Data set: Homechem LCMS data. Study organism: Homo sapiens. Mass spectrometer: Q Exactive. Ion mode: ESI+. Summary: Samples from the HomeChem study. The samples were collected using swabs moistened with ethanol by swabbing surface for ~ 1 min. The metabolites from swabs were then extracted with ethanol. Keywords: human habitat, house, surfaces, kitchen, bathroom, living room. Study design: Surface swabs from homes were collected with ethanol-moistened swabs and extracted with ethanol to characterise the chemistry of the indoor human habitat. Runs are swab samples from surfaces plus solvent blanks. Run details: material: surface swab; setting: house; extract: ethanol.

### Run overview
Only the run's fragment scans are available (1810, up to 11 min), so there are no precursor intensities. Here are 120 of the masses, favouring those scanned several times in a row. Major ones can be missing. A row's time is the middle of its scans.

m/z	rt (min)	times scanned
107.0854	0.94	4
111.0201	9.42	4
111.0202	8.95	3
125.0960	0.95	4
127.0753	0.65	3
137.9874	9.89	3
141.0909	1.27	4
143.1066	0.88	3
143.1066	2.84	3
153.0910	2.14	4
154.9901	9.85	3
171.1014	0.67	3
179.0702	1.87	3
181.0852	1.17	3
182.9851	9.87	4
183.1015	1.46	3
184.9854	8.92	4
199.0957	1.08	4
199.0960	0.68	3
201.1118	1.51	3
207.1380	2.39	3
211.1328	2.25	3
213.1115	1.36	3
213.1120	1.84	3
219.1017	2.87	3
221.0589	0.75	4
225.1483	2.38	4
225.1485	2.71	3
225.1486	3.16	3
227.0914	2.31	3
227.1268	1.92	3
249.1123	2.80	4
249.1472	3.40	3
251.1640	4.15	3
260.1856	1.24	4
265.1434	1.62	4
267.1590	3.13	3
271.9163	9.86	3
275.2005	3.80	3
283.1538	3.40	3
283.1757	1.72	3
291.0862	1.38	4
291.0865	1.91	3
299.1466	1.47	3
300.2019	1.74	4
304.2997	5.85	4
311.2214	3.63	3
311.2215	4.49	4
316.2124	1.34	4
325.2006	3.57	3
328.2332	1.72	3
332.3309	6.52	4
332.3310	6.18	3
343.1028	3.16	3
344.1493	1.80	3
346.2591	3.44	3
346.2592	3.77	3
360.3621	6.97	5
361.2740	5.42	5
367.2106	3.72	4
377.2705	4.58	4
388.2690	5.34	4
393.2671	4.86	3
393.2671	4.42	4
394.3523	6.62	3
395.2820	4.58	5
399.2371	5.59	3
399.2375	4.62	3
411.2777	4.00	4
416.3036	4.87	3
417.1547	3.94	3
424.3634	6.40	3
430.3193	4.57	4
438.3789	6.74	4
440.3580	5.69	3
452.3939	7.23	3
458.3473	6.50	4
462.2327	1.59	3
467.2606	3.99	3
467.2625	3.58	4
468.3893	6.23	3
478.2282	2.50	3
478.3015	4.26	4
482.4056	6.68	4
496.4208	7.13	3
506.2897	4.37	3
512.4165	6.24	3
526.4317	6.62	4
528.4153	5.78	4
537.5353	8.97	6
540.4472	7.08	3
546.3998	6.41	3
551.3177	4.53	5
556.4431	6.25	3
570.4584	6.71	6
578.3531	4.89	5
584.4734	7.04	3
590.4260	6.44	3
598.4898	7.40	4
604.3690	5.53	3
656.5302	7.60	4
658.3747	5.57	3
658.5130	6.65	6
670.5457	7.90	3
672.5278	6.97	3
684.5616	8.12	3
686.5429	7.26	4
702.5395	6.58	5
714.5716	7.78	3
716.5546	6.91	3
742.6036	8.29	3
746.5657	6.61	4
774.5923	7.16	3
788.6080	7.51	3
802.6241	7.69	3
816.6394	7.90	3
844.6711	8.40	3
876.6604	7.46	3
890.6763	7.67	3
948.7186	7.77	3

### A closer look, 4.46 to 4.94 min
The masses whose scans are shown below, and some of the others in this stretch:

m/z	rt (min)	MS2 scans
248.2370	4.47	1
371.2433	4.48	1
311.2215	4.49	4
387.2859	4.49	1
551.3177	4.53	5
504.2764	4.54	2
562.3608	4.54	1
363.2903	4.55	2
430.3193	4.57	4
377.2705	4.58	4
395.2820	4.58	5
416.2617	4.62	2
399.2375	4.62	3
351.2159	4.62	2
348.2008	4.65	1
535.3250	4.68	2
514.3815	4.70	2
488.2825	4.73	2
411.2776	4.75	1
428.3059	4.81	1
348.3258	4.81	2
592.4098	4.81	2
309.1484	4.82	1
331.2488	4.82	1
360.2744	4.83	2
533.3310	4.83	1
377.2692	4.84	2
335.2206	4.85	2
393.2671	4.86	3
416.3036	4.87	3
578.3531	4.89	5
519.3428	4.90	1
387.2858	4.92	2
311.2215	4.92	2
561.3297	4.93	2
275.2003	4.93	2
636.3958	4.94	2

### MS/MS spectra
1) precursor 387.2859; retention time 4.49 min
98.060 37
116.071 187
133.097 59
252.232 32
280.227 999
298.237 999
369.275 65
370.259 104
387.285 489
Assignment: Ion formula probably C20H39N2O5+.
Fragment ions:
116.071: C5H10NO2+
133.097: C5H13N2O2+
280.227: C17H30NO2+
298.237: C17H32NO3+ (C3H7NO2 lost)
369.275: C20H37N2O4+ (H2O lost)
370.259: C20H36NO5+ (NH3 lost)
387.285: C20H39N2O5+ precursor

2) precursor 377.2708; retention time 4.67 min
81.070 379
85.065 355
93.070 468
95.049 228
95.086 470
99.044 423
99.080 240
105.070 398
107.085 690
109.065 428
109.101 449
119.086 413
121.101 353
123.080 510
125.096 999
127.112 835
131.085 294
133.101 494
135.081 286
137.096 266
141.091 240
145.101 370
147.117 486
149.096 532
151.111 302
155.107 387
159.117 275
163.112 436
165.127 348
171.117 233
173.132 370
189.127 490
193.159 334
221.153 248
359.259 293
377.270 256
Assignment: Ranked ion formulas (unconfirmed): C20H41O4S+, score 0.89. If right, neutral C20H40O4S, [M+H]+. Under C20H41O4S+: fragments: 193.159 C13H21O+, 189.127 C13H17O+, 173.132 C13H17+, 171.117 C13H15+, 165.127 C11H17O+, 163.112 C11H15O+, 159.117 C12H15+, 155.107 C9H15O2+, 151.111 C10H15O+, 149.096 C10H13O+, 147.117 C11H15+, 145.101 C11H13+, 141.091 C8H13O2+, 137.096 C9H13O+, 135.081 C9H11O+, 133.101 C10H13+, 131.085 C10H11+, 127.112 C8H15O+, 125.096 C8H13O+, 123.080 C8H11O+, 121.101 C9H13+, 119.086 C9H11+, 109.101 C8H13+, 109.065 C7H9O+, 107.085 C8H11+, 105.070 C8H9+, 99.080 C6H11O+, 99.044 C5H7O2+, 95.086 C7H11+, 95.049 C6H7O+, 93.070 C7H9+, 85.065 C5H9O+, 81.070 C6H9+.

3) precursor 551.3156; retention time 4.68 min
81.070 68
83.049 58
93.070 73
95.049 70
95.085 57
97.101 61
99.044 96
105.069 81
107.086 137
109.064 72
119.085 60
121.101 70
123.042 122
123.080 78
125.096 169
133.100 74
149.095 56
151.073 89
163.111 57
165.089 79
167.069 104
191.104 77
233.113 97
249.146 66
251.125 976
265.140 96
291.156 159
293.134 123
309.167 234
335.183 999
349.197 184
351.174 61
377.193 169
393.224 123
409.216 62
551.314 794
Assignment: Small ions: 125.096 C8H13O+, 121.101 C9H13+, 119.085 C9H11+, 107.086 C8H11+, 105.069 C8H9+, 97.101 C7H13+, 95.085 C7H11+, 93.070 C7H9+, 83.049 C5H7O+, 81.070 C6H9+.

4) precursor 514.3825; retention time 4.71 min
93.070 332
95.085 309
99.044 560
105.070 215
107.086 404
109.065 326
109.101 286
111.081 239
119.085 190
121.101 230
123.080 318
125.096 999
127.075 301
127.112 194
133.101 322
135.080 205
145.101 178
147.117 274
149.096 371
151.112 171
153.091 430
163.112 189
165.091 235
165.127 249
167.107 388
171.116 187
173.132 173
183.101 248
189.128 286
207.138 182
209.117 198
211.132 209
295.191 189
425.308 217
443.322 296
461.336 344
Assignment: Small ions: 173.132 C13H17+, 171.116 C13H15+, 165.127 C11H17O+, 163.112 C11H15O+, 151.112 C10H15O+, 149.096 C10H13O+, 147.117 C11H15+, 145.101 C11H13+, 135.080 C9H11O+, 133.101 C10H13+, 127.112 C8H15O+, 127.075 C7H11O2+, 125.096 C8H13O+, 123.080 C8H11O+, 121.101 C9H13+, 119.085 C9H11+, 111.081 C7H11O+, 109.101 C8H13+, 109.065 C7H9O+, 107.086 C8H11+, 105.070 C8H9+, 99.044 C5H7O2+, 95.085 C7H11+, 93.070 C7H9+.

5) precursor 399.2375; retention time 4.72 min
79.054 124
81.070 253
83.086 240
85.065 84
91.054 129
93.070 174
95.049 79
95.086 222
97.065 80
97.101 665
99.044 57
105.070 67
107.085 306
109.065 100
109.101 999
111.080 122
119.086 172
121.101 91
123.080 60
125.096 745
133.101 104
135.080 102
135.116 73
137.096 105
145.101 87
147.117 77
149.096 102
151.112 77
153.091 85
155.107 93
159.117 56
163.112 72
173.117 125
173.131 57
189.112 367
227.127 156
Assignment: Ion formula probably C21H35O7+. This ion alone may not settle the call.
Fragment ions:
79.054: C6H7+
81.070: C6H9+
83.086: C6H11+
85.065: C5H9O+
91.054: C7H7+
93.070: C7H9+
95.049: C6H7O+
95.086: C7H11+
97.065: C6H9O+
97.101: C7H13+
99.044: C5H7O2+
105.070: C8H9+
107.085: C8H11+
109.065: C7H9O+
109.101: C8H13+
111.080: C7H11O+
119.086: C9H11+
121.101: C9H13+
123.080: C8H11O+
125.096: C8H13O+
133.101: C10H13+
135.080: C9H11O+
135.116: C10H15+
137.096: C9H13O+
145.101: C11H13+
147.117: C11H15+
149.096: C10H13O+
151.112: C10H15O+
153.091: C9H13O2+
155.107: C9H15O2+
159.117: C12H15+
163.112: C11H15O+
173.117: C9H17O3+
173.131: C13H17+
189.112: C9H17O4+
227.127: C12H19O4+

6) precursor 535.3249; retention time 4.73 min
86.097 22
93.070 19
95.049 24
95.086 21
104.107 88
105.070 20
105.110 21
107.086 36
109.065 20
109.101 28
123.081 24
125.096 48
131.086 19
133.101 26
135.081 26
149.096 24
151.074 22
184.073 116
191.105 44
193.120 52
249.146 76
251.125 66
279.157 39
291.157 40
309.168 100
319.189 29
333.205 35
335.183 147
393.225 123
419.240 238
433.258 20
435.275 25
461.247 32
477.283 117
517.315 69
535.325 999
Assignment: Losses from the precursor: H2O to 517.315. Small ions: 149.096 C10H13O+, 135.081 C9H11O+, 133.101 C10H13+, 131.086 C10H11+, 125.096 C8H13O+, 123.081 C8H11O+, 109.101 C8H13+, 109.065 C7H9O+, 107.086 C8H11+, 105.070 C8H9+, 104.107 C5H14NO+, 95.086 C7H11+, 95.049 C6H7O+, 93.070 C7H9+, 86.097 C5H12N+. Often a marker: 104.107 (choline); isomers are possible.

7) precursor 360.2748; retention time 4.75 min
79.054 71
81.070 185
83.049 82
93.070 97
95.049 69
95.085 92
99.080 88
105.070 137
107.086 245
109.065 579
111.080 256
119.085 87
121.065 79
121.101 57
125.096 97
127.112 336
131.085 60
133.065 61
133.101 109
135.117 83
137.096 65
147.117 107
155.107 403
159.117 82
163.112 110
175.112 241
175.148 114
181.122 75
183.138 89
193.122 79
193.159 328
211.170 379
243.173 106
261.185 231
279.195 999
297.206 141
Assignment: Ion formula probably C19H38NO5+. The call may need more than this one scan.
Fragment ions:
79.054: C6H7+
81.070: C6H9+
83.049: C5H7O+
93.070: C7H9+
95.049: C6H7O+
95.085: C7H11+
99.080: C6H11O+
105.070: C8H9+
107.086: C8H11+
109.065: C7H9O+
111.080: C7H11O+
119.085: C9H11+
121.065: C8H9O+
121.101: C9H13+
125.096: C8H13O+
127.112: C8H15O+
131.085: C10H11+
133.065: C9H9O+
133.101: C10H13+
135.117: C10H15+
137.096: C9H13O+
147.117: C11H15+
155.107: C9H15O2+
159.117: C12H15+
163.112: C11H15O+
175.112: C12H15O+
175.148: C13H19+
181.122: C11H17O2+
183.138: C11H19O2+
193.122: C12H17O2+
193.159: C13H21O+
211.170: C13H23O2+
243.173: C17H23O+
261.185: C17H25O2+
279.195: C17H27O3+
297.206: C17H29O4+

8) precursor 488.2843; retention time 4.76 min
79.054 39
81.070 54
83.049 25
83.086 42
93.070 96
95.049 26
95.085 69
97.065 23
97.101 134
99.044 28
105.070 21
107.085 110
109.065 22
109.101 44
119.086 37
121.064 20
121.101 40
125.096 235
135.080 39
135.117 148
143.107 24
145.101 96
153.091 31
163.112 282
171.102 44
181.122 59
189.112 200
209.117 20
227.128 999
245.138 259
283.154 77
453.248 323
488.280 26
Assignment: Losses from the precursor: H2O + NH3 to 453.248. Ranked ion formulas (unconfirmed): C24H42NO9+, score 0.67. If right, neutral C24H38O9, [M+NH4]+. Under C24H42NO9+: peaks explained: 453.248 C24H37O8+, 283.154 C15H23O5+, 245.138 C12H21O5+, 227.128 C12H19O4+, 189.112 C9H17O4+, 181.122 C11H17O2+, 171.102 C9H15O3+, 163.112 C11H15O+, 145.101 C11H13+, 135.117 C10H15+, 125.096 C8H13O+, 121.101 C9H13+, 109.101 C8H13+, 107.085 C8H11+, 97.101 C7H13+, 95.085 C7H11+, 93.070 C7H9+, 83.086 C6H11+, 81.070 C6H9+.

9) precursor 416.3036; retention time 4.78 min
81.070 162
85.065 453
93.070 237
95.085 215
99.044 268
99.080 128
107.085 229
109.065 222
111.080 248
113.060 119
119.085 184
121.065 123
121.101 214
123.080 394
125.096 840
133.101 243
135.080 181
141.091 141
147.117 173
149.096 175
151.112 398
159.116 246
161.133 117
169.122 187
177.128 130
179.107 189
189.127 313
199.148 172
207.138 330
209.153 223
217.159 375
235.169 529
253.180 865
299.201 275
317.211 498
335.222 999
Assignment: Small ions: 169.122 C10H17O2+, 161.133 C12H17+, 159.116 C12H15+, 151.112 C10H15O+, 149.096 C10H13O+, 147.117 C11H15+, 141.091 C8H13O2+, 135.080 C9H11O+, 133.101 C10H13+, 125.096 C8H13O+, 123.080 C8H11O+, 121.101 C9H13+, 121.065 C8H9O+, 119.085 C9H11+, 113.060 C6H9O2+, 111.080 C7H11O+, 109.065 C7H9O+, 107.085 C8H11+, 99.080 C6H11O+, 99.044 C5H7O2+, 95.085 C7H11+, 93.070 C7H9+, 85.065 C5H9O+, 81.070 C6H9+.

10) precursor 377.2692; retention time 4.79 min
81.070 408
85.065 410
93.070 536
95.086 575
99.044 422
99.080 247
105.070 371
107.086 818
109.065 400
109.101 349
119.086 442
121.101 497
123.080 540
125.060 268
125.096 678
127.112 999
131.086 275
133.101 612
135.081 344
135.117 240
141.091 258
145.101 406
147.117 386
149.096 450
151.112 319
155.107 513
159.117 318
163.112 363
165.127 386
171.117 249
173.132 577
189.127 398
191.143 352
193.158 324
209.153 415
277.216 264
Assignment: Ion formula probably C23H37O4+. This scan alone may not settle the call.
Fragment ions:
81.070: C6H9+
85.065: C5H9O+
93.070: C7H9+
95.086: C7H11+
99.044: C5H7O2+
99.080: C6H11O+
105.070: C8H9+
107.086: C8H11+
109.065: C7H9O+
109.101: C8H13+
119.086: C9H11+
121.101: C9H13+
123.080: C8H11O+
125.060: C7H9O2+
125.096: C8H13O+
127.112: C8H15O+
131.086: C10H11+
133.101: C10H13+
135.081: C9H11O+
135.117: C10H15+
141.091: C8H13O2+
145.101: C11H13+
147.117: C11H15+
149.096: C10H13O+
151.112: C10H15O+
155.107: C9H15O2+
159.117: C12H15+
163.112: C11H15O+
165.127: C11H17O+
171.117: C13H15+
173.132: C13H17+
189.127: C13H17O+
191.143: C13H19O+
193.158: C13H21O+
209.153: C13H21O2+
277.216: C18H29O2+

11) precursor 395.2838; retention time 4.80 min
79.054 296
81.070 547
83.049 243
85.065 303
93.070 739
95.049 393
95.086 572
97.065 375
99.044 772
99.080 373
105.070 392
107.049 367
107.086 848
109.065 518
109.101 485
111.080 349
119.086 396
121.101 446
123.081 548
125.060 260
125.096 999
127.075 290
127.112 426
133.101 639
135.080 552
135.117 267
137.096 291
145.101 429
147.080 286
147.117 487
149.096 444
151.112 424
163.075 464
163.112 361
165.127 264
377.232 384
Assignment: Small ions: 165.127 C11H17O+, 163.112 C11H15O+, 151.112 C10H15O+, 149.096 C10H13O+, 147.117 C11H15+, 145.101 C11H13+, 137.096 C9H13O+, 135.117 C10H15+, 135.080 C9H11O+, 133.101 C10H13+, 127.112 C8H15O+, 127.075 C7H11O2+, 125.096 C8H13O+, 125.060 C7H9O2+, 123.081 C8H11O+, 121.101 C9H13+, 119.086 C9H11+, 111.080 C7H11O+, 109.101 C8H13+, 109.065 C7H9O+, 107.086 C8H11+, 107.049 C7H7O+, 105.070 C8H9+, 99.080 C6H11O+, 99.044 C5H7O2+, 97.065 C6H9O+, 95.086 C7H11+, 95.049 C6H7O+, 93.070 C7H9+, 85.065 C5H9O+, 83.049 C5H7O+, 81.070 C6H9+, 79.054 C6H7+.

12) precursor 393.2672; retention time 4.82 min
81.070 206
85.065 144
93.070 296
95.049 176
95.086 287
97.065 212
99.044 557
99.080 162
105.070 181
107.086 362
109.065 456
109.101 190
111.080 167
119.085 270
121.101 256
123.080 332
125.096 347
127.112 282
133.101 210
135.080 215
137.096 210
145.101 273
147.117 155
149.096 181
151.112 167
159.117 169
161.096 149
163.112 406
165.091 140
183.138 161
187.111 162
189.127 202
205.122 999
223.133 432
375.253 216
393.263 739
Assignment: Small ions: 163.112 C11H15O+, 159.117 C12H15+, 151.112 C10H15O+, 149.096 C10H13O+, 147.117 C11H15+, 145.101 C11H13+, 137.096 C9H13O+, 135.080 C9H11O+, 133.101 C10H13+, 127.112 C8H15O+, 125.096 C8H13O+, 123.080 C8H11O+, 121.101 C9H13+, 119.085 C9H11+, 111.080 C7H11O+, 109.101 C8H13+, 109.065 C7H9O+, 107.086 C8H11+, 105.070 C8H9+, 99.080 C6H11O+, 99.044 C5H7O2+, 97.065 C6H9O+, 95.086 C7H11+, 95.049 C6H7O+, 93.070 C7H9+, 85.065 C5H9O+, 81.070 C6H9+. Ranked ion formulas (unconfirmed): C20H41O5S+, score 0.42.

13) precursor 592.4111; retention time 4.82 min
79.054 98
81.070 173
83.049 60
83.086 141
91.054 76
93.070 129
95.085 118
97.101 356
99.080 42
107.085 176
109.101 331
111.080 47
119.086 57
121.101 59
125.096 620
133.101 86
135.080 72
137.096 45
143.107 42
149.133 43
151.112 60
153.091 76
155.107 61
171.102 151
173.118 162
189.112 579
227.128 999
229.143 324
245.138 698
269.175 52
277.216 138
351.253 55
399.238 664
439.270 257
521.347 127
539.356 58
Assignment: Small ions: 173.118 C9H17O3+, 171.102 C9H15O3+, 155.107 C9H15O2+, 151.112 C10H15O+, 135.080 C9H11O+, 133.101 C10H13+, 125.096 C8H13O+, 121.101 C9H13+, 119.086 C9H11+, 109.101 C8H13+, 107.085 C8H11+, 97.101 C7H13+, 95.085 C7H11+, 93.070 C7H9+, 91.054 C7H7+, 83.086 C6H11+, 83.049 C5H7O+, 81.070 C6H9+, 79.054 C6H7+.

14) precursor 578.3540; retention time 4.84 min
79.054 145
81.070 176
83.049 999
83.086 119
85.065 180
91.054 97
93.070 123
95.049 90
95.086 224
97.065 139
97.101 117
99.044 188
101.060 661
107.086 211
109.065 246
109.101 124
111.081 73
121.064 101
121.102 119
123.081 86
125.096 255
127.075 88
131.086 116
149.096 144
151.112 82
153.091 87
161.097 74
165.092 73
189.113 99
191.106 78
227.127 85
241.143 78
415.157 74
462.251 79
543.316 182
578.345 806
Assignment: Losses from the precursor: H2O + NH3 to 543.316. Ranked ion formulas (unconfirmed): C28H52NO11+, score 0.61. Under C28H52NO11+: assigned ions: 543.316 C28H47O10+, 241.143 C13H21O4+, 227.127 C12H19O4+, 191.106 C12H15O2+, 165.092 C10H13O2+, 161.097 C11H13O+, 153.091 C9H13O2+, 151.112 C10H15O+, 149.096 C10H13O+, 131.086 C10H11+, 127.075 C7H11O2+, 125.096 C8H13O+, 123.081 C8H11O+, 121.102 C9H13+, 121.064 C8H9O+, 111.081 C7H11O+, 109.101 C8H13+, 109.065 C7H9O+, 107.086 C8H11+, 101.060 C5H9O2+, 99.044 C5H7O2+, 97.101 C7H13+, 97.065 C6H9O+, 95.086 C7H11+, 95.049 C6H7O+, 93.070 C7H9+, 91.054 C7H7+, 85.065 C5H9O+, 83.086 C6H11+, 83.049 C5H7O+, 81.070 C6H9+, 79.054 C6H7+.

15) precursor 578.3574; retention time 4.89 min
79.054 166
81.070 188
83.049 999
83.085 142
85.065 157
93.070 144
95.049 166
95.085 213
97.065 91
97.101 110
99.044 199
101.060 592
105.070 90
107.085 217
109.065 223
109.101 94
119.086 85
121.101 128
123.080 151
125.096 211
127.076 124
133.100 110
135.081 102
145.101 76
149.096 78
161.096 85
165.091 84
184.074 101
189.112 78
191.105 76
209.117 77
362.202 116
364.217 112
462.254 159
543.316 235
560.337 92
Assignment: Ion C25H56NO11S+, likely [M+NH4]+ of C25H52O11S; structure open. This scan alone may not settle the call.
Fragment ions:
79.054: C6H7+
81.070: C6H9+
83.049: C5H7O+
83.085: C6H11+
85.065: C5H9O+
93.070: C7H9+
95.049: C6H7O+
95.085: C7H11+
97.065: C6H9O+
97.101: C7H13+
99.044: C5H7O2+
101.060: C5H9O2+
105.070: C8H9+
107.085: C8H11+
109.065: C7H9O+
109.101: C8H13+
119.086: C9H11+
121.101: C9H13+
123.080: C8H11O+
125.096: C8H13O+
127.076: C7H11O2+
133.100: C10H13+
135.081: C9H11O+
145.101: C11H13+
149.096: C10H13O+
161.096: C11H13O+
165.091: C10H13O2+
189.112: C9H17O4+
209.117: C12H17O3+
462.254: C22H40NO7S+
Structure candidates for C25H52O11S [M+NH4]+, most likely first:
CCCCCCCCCCCOCCOCCOCCOCCOCCOCCOCCOS(=O)(=O)O (37%)
not listed (63%)

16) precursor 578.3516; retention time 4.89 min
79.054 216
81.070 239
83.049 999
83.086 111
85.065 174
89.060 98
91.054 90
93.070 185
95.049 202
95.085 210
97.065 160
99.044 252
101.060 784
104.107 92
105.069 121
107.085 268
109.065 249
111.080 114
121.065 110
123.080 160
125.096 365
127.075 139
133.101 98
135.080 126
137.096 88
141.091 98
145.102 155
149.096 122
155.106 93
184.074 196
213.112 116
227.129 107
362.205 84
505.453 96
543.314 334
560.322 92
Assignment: Ion formula probably C28H52NO11+.
Fragment ions:
79.054: C6H7+
81.070: C6H9+
83.049: C5H7O+
83.086: C6H11+
85.065: C5H9O+
89.060: C4H9O2+
91.054: C7H7+
93.070: C7H9+
95.049: C6H7O+
95.085: C7H11+
97.065: C6H9O+
99.044: C5H7O2+
101.060: C5H9O2+
105.069: C8H9+
107.085: C8H11+
109.065: C7H9O+
111.080: C7H11O+
121.065: C8H9O+
123.080: C8H11O+
125.096: C8H13O+
127.075: C7H11O2+
133.101: C10H13+
135.080: C9H11O+
137.096: C9H13O+
141.091: C8H13O2+
145.102: C11H13+
149.096: C10H13O+
155.106: C9H15O2+
213.112: C11H17O4+
543.314: C28H47O10+ (H2O + NH3 lost)

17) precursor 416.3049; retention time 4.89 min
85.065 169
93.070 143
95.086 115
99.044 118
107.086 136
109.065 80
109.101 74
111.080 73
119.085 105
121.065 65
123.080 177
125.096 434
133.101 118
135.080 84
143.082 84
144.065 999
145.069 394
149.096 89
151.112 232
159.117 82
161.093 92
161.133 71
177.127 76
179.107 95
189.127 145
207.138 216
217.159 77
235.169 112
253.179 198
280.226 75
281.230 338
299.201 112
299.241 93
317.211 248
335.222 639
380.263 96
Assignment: Small ions: 161.133 C12H17+, 159.117 C12H15+, 151.112 C10H15O+, 149.096 C10H13O+, 144.065 C6H10NO3+, 143.082 C6H11N2O2+, 135.080 C9H11O+, 133.101 C10H13+, 125.096 C8H13O+, 123.080 C8H11O+, 121.065 C8H9O+, 119.085 C9H11+, 111.080 C7H11O+, 109.101 C8H13+, 109.065 C7H9O+, 107.086 C8H11+, 99.044 C5H7O2+, 95.086 C7H11+, 93.070 C7H9+, 85.065 C5H9O+.

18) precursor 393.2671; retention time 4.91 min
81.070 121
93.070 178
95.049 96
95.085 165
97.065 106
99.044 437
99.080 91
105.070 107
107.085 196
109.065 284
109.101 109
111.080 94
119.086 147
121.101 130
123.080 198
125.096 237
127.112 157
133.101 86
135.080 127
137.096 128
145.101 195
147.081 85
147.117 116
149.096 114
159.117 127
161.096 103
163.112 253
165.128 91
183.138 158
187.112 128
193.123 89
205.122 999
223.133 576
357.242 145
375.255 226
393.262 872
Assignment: Small ions: 165.128 C11H17O+, 163.112 C11H15O+, 159.117 C12H15+, 149.096 C10H13O+, 147.117 C11H15+, 145.101 C11H13+, 137.096 C9H13O+, 135.080 C9H11O+, 133.101 C10H13+, 127.112 C8H15O+, 125.096 C8H13O+, 123.080 C8H11O+, 121.101 C9H13+, 119.086 C9H11+, 111.080 C7H11O+, 109.101 C8H13+, 109.065 C7H9O+, 107.085 C8H11+, 105.070 C8H9+, 99.080 C6H11O+, 99.044 C5H7O2+, 97.065 C6H9O+, 95.085 C7H11+, 95.049 C6H7O+, 93.070 C7H9+, 81.070 C6H9+. Ranked ion formulas (unconfirmed): C20H41O5S+, score 0.45.

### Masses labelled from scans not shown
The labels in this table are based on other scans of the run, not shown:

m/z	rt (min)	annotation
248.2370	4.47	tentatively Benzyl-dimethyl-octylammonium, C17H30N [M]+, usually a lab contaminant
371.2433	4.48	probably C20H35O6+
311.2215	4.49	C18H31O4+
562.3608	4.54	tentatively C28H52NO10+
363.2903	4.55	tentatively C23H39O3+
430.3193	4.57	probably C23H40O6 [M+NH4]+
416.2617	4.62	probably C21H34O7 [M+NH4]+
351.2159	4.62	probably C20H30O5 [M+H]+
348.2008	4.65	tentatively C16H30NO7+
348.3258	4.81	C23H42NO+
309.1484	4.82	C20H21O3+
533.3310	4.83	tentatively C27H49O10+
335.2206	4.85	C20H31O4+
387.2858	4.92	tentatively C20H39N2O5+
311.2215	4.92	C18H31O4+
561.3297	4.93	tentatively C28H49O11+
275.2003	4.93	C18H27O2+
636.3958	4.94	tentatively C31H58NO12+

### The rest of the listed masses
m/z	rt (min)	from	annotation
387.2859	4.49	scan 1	tentatively C20H39N2O5+
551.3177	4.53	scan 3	unassigned
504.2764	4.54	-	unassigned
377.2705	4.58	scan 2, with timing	probably [M+H-2H2O]+ of the molecule that gives 430.3193 (C23H40O6)
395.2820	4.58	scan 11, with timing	probably [M+H-H2O]+ of the molecule that gives 430.3193 (C23H40O6)
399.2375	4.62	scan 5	tentatively C21H35O7+
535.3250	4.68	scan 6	unassigned
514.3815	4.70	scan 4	unassigned
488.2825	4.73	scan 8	unassigned
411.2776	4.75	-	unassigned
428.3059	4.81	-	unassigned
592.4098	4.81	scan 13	unassigned
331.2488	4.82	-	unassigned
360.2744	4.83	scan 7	tentatively C19H38NO5+
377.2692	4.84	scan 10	tentatively C23H37O4+
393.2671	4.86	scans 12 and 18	unassigned
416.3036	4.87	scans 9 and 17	unassigned
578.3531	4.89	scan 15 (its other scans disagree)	probably C25H52O11S [M+NH4]+
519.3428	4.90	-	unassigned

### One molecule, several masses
- At 4.57 min, 3 masses probably come from one molecule, C23H40O6: 430.3193 [M+NH4]+, 395.2820 [M+H-H2O]+ and 377.2705 [M+H-2H2O]+.